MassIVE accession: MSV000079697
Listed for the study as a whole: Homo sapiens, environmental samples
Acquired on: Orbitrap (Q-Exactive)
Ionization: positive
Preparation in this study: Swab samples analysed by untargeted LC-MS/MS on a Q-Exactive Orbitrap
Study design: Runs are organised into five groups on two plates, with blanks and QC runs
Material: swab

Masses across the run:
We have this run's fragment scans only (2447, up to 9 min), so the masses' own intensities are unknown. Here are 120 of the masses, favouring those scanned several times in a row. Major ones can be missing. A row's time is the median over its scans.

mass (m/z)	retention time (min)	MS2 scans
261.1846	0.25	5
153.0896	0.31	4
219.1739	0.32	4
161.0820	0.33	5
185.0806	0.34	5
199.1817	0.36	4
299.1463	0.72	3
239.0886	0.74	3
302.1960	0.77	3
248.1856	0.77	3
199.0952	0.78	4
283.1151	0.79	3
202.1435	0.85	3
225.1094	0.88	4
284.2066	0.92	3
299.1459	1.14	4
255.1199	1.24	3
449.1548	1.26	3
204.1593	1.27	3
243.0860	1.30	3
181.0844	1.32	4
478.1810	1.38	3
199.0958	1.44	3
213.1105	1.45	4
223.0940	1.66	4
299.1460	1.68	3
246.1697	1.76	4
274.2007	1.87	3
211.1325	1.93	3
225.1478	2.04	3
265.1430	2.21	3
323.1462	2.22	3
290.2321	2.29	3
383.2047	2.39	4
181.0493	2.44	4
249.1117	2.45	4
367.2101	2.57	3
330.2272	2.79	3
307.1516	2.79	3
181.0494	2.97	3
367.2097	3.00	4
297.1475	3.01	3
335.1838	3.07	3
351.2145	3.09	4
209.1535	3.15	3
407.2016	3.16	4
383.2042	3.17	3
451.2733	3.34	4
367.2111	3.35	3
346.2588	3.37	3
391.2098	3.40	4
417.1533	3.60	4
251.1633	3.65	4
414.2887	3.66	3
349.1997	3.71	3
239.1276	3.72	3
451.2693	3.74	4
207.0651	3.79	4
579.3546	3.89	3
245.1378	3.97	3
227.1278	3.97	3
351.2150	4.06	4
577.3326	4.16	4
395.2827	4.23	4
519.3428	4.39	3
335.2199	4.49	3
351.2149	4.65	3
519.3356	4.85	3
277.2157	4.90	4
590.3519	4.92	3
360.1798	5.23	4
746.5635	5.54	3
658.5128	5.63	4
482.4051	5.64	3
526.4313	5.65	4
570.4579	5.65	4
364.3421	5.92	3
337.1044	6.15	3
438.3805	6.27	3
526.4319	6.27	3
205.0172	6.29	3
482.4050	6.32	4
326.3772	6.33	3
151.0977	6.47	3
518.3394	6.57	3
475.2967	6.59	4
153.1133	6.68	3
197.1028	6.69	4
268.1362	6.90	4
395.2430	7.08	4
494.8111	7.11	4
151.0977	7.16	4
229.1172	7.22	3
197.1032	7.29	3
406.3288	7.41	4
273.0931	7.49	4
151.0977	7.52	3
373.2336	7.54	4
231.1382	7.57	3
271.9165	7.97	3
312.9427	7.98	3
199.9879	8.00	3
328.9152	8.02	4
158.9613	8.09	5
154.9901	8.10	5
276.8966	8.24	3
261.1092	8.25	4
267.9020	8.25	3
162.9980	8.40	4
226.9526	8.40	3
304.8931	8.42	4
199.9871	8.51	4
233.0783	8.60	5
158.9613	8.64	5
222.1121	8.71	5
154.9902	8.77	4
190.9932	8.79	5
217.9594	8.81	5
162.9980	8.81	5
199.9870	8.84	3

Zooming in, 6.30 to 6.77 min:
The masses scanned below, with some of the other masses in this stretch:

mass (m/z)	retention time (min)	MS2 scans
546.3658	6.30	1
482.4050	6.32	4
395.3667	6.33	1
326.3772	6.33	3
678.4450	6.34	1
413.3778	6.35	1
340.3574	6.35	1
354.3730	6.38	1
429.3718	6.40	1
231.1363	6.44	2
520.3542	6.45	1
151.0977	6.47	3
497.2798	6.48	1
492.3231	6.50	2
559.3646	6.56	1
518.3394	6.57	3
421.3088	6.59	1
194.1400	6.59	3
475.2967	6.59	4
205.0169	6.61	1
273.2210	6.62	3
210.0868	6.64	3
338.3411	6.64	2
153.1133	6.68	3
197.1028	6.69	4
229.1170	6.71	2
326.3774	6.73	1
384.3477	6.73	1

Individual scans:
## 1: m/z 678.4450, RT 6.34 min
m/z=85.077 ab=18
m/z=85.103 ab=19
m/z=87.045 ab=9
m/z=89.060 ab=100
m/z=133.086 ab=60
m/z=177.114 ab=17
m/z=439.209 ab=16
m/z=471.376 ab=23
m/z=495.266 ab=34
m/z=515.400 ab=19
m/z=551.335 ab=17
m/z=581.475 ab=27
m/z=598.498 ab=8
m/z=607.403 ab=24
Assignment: Ion C31H68NO12S+, likely [M+NH4]+ of C31H64O12S; structure open. A better scan would help confirm this.
Peak formulas, by exact mass: 89.060 = C4H9O2+ | 133.086 = C6H13O3+ | 177.114 = C11H15NO+•
Candidates for C31H64O12S [M+NH4]+, with the chance of each: CCCCCCCCCCCCCCCOCCOCCOCCOCCOCCOCCOCCOCCOS(=O)(=O)O (in silico), p=12% | not listed, p=88%

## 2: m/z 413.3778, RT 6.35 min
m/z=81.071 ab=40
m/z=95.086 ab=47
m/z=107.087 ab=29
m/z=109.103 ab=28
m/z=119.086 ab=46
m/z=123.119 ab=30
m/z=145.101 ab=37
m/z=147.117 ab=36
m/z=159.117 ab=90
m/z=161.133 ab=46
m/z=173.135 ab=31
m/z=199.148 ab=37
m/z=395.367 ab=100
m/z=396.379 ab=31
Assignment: Precursor loses H2O to 395.367. Candidate ion formulas, none certain: C29H49O+ 0.92. Assuming C29H49O+: peaks explained: 395.367 C29H47+, 199.148 C15H19+, 161.133 C12H17+, 159.117 C12H15+, 147.117 C11H15+, 145.101 C11H13+, 119.086 C9H11+, 95.086 C7H11+. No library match.

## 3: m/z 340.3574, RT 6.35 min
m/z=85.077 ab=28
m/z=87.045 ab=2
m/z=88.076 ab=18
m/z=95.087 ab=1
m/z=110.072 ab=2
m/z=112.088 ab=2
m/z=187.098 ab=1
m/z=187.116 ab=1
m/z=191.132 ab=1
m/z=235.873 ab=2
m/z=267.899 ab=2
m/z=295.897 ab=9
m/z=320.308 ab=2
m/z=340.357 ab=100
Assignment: Best ion formula, uncertain: C22H46NO+. A better scan would help confirm this.

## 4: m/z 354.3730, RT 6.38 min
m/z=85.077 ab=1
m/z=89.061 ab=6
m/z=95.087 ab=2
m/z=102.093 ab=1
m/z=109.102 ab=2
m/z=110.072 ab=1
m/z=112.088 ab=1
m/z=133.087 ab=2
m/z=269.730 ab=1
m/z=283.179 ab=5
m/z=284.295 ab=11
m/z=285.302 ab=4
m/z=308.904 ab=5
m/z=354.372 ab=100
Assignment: Likely amylamine-C18:0, CCCCCCCCCCCCCCCCCC(=O)NCCCCC or a close isomer (C23H47NO, [M+H]+).

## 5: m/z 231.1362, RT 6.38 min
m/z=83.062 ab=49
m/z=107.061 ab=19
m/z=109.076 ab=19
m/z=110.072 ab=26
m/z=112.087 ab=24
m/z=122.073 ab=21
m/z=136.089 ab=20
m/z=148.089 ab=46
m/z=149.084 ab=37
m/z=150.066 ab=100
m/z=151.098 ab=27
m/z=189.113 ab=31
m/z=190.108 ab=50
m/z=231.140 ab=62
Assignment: By mass alone: 151.098 C7H11N4+, 112.087 C5H10N3+, 110.072 C5H8N3+, 109.076 C6H9N2+. Often a marker: 110.072 (histidine immonium); isomers are possible. No formula scored well. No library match.

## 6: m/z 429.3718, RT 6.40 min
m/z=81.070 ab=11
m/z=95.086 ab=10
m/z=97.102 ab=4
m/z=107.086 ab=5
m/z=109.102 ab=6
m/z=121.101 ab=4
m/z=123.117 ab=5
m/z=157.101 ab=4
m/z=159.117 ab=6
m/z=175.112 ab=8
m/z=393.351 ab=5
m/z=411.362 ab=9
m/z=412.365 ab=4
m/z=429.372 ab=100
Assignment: [M+H]+ of C29H48O2; a weak lead is CCC(CCC(C)C1CCC2C3C(=O)C=C4CC(O)CCC4(C)C3CCC12C)C(C)C or something close to it.
Peak formulas, by exact mass: 81.070 = C6H9+ | 95.086 = C7H11+ | 97.102 = C7H13+ | 107.086 = C8H11+ | 109.102 = C8H13+ | 123.117 = C9H15+ | 157.101 = C12H13+ | 159.117 = C12H15+ | 175.112 = C12H15O+ | 393.351 = C29H45+ loss of 2 H2O | 411.362 = C29H47O+ loss of H2O | 429.372 = C29H49O2+ precursor
Candidates for C29H48O2 [M+H]+, with the chance of each: CCC(CCC(C)C1CCC2C3C(=O)C=C4CC(O)CCC4(C)C3CCC12C)C(C)C, p=24% | 6alpha-hydroxystigmast-4-en-3-one, CCC(CCC(C)C1CCC2C3CC(O)C4=CC(=O)CCC4(C)C3CCC12C)C(C)C, p=10% | CCC(CCC(C)C1CCC2C3C(C=O)=C4CC(O)CCC4(C)C3CCC12C)C(C)C, p=5% | not listed, p=61%

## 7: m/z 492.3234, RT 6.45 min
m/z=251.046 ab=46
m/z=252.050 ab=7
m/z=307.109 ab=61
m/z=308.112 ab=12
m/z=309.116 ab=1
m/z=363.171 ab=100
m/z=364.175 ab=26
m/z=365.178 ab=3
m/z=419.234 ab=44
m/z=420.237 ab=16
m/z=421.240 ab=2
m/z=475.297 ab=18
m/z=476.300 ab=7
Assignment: [M+NH4]+ of C28H43O4P; best candidate, uncertain: bis(2,4-ditert-butylphenyl) hydrogen phosphate, CC(C)(C)c1ccc(OP(=O)(O)Oc2ccc(C(C)(C)C)cc2C(C)(C)C)c(C(C)(C)C)c1. Class: Organic phosphoric acids and derivatives.
Peak formulas, by exact mass: 251.046 = C12H12O4P+ | 307.109 = C16H20O4P+ | 363.171 = C20H28O4P+ | 419.234 = C24H36O4P+ loss of C4H11N | 475.297 = C28H44O4P+ loss of NH3
Candidates for C28H43O4P [M+NH4]+, with the chance of each: bis(2,4-ditert-butylphenyl) hydrogen phosphate, CC(C)(C)c1ccc(OP(=O)(O)Oc2ccc(C(C)(C)C)cc2C(C)(C)C)c(C(C)(C)C)c1, p=64% | bis(2,6-ditert-butylphenyl) hydrogen phosphate, CC(C)(C)c1cccc(C(C)(C)C)c1OP(=O)(O)Oc1c(C(C)(C)C)cccc1C(C)(C)C, p=4% | bis(3,5-ditert-butylphenyl) hydrogen phosphate, CC(C)(C)c1cc(OP(=O)(O)Oc2cc(C(C)(C)C)cc(C(C)(C)C)c2)cc(C(C)(C)C)c1, p=3% | not listed, p=29%

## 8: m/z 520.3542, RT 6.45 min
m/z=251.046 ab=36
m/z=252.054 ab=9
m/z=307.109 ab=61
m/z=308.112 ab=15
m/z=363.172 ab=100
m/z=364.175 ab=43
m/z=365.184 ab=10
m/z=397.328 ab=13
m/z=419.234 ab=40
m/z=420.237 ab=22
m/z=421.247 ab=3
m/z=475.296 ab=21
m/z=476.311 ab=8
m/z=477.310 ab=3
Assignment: [M+NH4]+ of C30H47O4P; best candidate, uncertain: bis(2,4-ditert-butylphenyl) ethyl phosphate, CCOP(=O)(Oc1ccc(C(C)(C)C)cc1C(C)(C)C)Oc1ccc(C(C)(C)C)cc1C(C)(C)C.
Peak formulas, by exact mass: 251.046 = C12H12O4P+ | 307.109 = C16H20O4P+ | 363.172 = C20H28O4P+ | 419.234 = C24H36O4P+ | 475.296 = C28H44O4P+ loss of C2H7N
Candidates for C30H47O4P [M+NH4]+, with the chance of each: bis(2,4-ditert-butylphenyl) ethyl phosphate, CCOP(=O)(Oc1ccc(C(C)(C)C)cc1C(C)(C)C)Oc1ccc(C(C)(C)C)cc1C(C)(C)C, p=67% | not listed, p=33%

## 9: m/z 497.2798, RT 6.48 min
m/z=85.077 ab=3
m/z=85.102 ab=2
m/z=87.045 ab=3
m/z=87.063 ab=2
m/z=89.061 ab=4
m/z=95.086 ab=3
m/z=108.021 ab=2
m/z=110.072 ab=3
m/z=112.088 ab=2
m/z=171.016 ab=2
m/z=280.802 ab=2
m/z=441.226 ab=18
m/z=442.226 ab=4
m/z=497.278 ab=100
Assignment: Comes out with scan 7, and the two masses fit one molecule, C28H43O4P, as [M+NH4]+ there and [M+Na]+ here. Without that clue: Best ion formula, uncertain: C24H41N4O5S+. A better scan would help confirm this.

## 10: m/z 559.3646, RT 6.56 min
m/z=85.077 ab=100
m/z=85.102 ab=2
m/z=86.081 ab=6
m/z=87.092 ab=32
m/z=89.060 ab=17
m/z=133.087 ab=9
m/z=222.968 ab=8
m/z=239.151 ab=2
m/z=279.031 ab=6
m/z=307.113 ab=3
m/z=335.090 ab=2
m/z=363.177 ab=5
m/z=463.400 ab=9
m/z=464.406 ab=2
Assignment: Best ion formula, uncertain: C32H52N2O4P+. Another ion of the same compound would help confirm this.
Peak formulas, by exact mass: 85.077 = C4H9N2+ | 87.092 = C4H11N2+

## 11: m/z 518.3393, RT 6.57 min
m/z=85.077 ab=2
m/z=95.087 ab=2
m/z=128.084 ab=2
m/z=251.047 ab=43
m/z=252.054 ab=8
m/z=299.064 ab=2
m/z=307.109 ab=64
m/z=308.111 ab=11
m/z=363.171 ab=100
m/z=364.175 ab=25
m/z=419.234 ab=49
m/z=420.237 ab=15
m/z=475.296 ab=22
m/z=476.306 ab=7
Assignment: Best ion formula, uncertain: C30H49NO4P+.
Peak formulas, by exact mass: 251.047 = C12H12O4P+ | 307.109 = C16H20O4P+ | 363.171 = C20H28O4P+ | 419.234 = C24H36O4P+ loss of C6H13N | 475.296 = C28H44O4P+ loss of C2H5N

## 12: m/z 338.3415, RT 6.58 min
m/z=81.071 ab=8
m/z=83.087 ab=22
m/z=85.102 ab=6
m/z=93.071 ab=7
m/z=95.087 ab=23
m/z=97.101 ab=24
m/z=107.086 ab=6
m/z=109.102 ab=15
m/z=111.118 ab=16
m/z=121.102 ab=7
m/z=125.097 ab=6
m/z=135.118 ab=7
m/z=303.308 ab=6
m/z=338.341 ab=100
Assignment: Ion formula C22H44NO+; adduct and structure open.

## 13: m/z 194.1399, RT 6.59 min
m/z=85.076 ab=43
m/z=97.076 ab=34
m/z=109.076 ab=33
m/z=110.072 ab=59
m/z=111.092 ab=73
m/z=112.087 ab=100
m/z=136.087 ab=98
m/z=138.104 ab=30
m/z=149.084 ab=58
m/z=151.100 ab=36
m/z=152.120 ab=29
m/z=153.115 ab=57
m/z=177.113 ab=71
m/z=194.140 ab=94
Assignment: Ion formula C9H16N5+; adduct and structure open.

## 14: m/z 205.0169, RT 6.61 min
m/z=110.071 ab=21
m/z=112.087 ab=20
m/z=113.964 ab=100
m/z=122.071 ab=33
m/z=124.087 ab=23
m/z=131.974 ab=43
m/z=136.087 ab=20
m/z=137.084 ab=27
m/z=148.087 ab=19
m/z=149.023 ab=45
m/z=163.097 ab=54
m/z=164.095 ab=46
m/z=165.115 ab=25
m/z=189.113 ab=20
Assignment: No formula scored well. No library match.

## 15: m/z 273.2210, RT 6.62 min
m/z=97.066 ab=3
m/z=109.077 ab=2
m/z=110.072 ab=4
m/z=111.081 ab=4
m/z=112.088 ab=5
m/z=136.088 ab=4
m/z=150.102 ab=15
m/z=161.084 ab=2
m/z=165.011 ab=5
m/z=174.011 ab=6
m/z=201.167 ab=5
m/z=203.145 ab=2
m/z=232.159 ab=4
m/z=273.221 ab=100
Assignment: Best ion formula, uncertain: C19H29O+. A better scan would help confirm this.

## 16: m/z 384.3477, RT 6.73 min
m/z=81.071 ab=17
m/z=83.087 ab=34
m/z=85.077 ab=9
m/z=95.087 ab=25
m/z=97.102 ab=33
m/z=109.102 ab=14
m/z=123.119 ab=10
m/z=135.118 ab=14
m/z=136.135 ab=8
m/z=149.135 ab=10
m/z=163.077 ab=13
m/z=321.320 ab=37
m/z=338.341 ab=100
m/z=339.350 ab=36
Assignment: Ion C23H46NO3+, likely [M+H]+ of C23H45NO3; structure open. A better scan would help confirm this.
Peak formulas, by exact mass: 81.071 = C6H9+ | 95.087 = C7H11+ | 109.102 = C8H13+ | 338.341 = C22H44NO+ loss of CH2O2

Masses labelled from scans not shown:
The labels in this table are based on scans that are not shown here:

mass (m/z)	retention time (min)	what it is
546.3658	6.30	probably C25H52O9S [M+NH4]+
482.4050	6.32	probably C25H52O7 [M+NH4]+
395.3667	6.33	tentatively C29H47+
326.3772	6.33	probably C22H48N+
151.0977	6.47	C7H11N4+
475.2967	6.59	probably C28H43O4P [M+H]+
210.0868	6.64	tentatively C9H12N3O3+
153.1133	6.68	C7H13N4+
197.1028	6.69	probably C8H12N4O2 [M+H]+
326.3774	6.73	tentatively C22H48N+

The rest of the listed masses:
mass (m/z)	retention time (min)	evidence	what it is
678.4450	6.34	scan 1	probably C31H64O12S [M+NH4]+
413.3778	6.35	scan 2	unassigned
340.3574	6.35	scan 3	tentatively C22H46NO+
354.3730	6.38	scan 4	likely amylamine-C18:0 or an isomer, C23H47NO [M+H]+
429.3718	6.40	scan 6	tentatively CCC(CCC(C)C1CCC2C3C(=O)C=C4CC(O)CCC4(C)C3CCC12C)C(C)C or an isomer, C29H48O2 [M+H]+
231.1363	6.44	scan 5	unassigned
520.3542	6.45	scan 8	tentatively bis(2,4-ditert-butylphenyl) ethyl phosphate, C30H47O4P [M+NH4]+, usually a lab contaminant
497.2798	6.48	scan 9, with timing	tentatively C24H41N4O5S+, though it may just be [M+Na]+ of the molecule that gives 492.3231 (C28H43O4P), usually a lab contaminant
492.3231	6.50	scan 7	tentatively bis(2,4-ditert-butylphenyl) hydrogen phosphate, C28H43O4P [M+NH4]+, usually a lab contaminant
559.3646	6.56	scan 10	tentatively C32H52N2O4P+
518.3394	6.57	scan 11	tentatively C30H49NO4P+
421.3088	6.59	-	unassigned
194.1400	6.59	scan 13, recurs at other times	probably C9H16N5+ (perhaps background, or a peak's tail)
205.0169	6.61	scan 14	unassigned
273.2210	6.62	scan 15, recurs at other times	tentatively C19H29O+ (perhaps background, or a peak's tail)
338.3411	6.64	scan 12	probably C22H44NO+
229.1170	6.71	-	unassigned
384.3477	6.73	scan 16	probably C23H45NO3 [M+H]+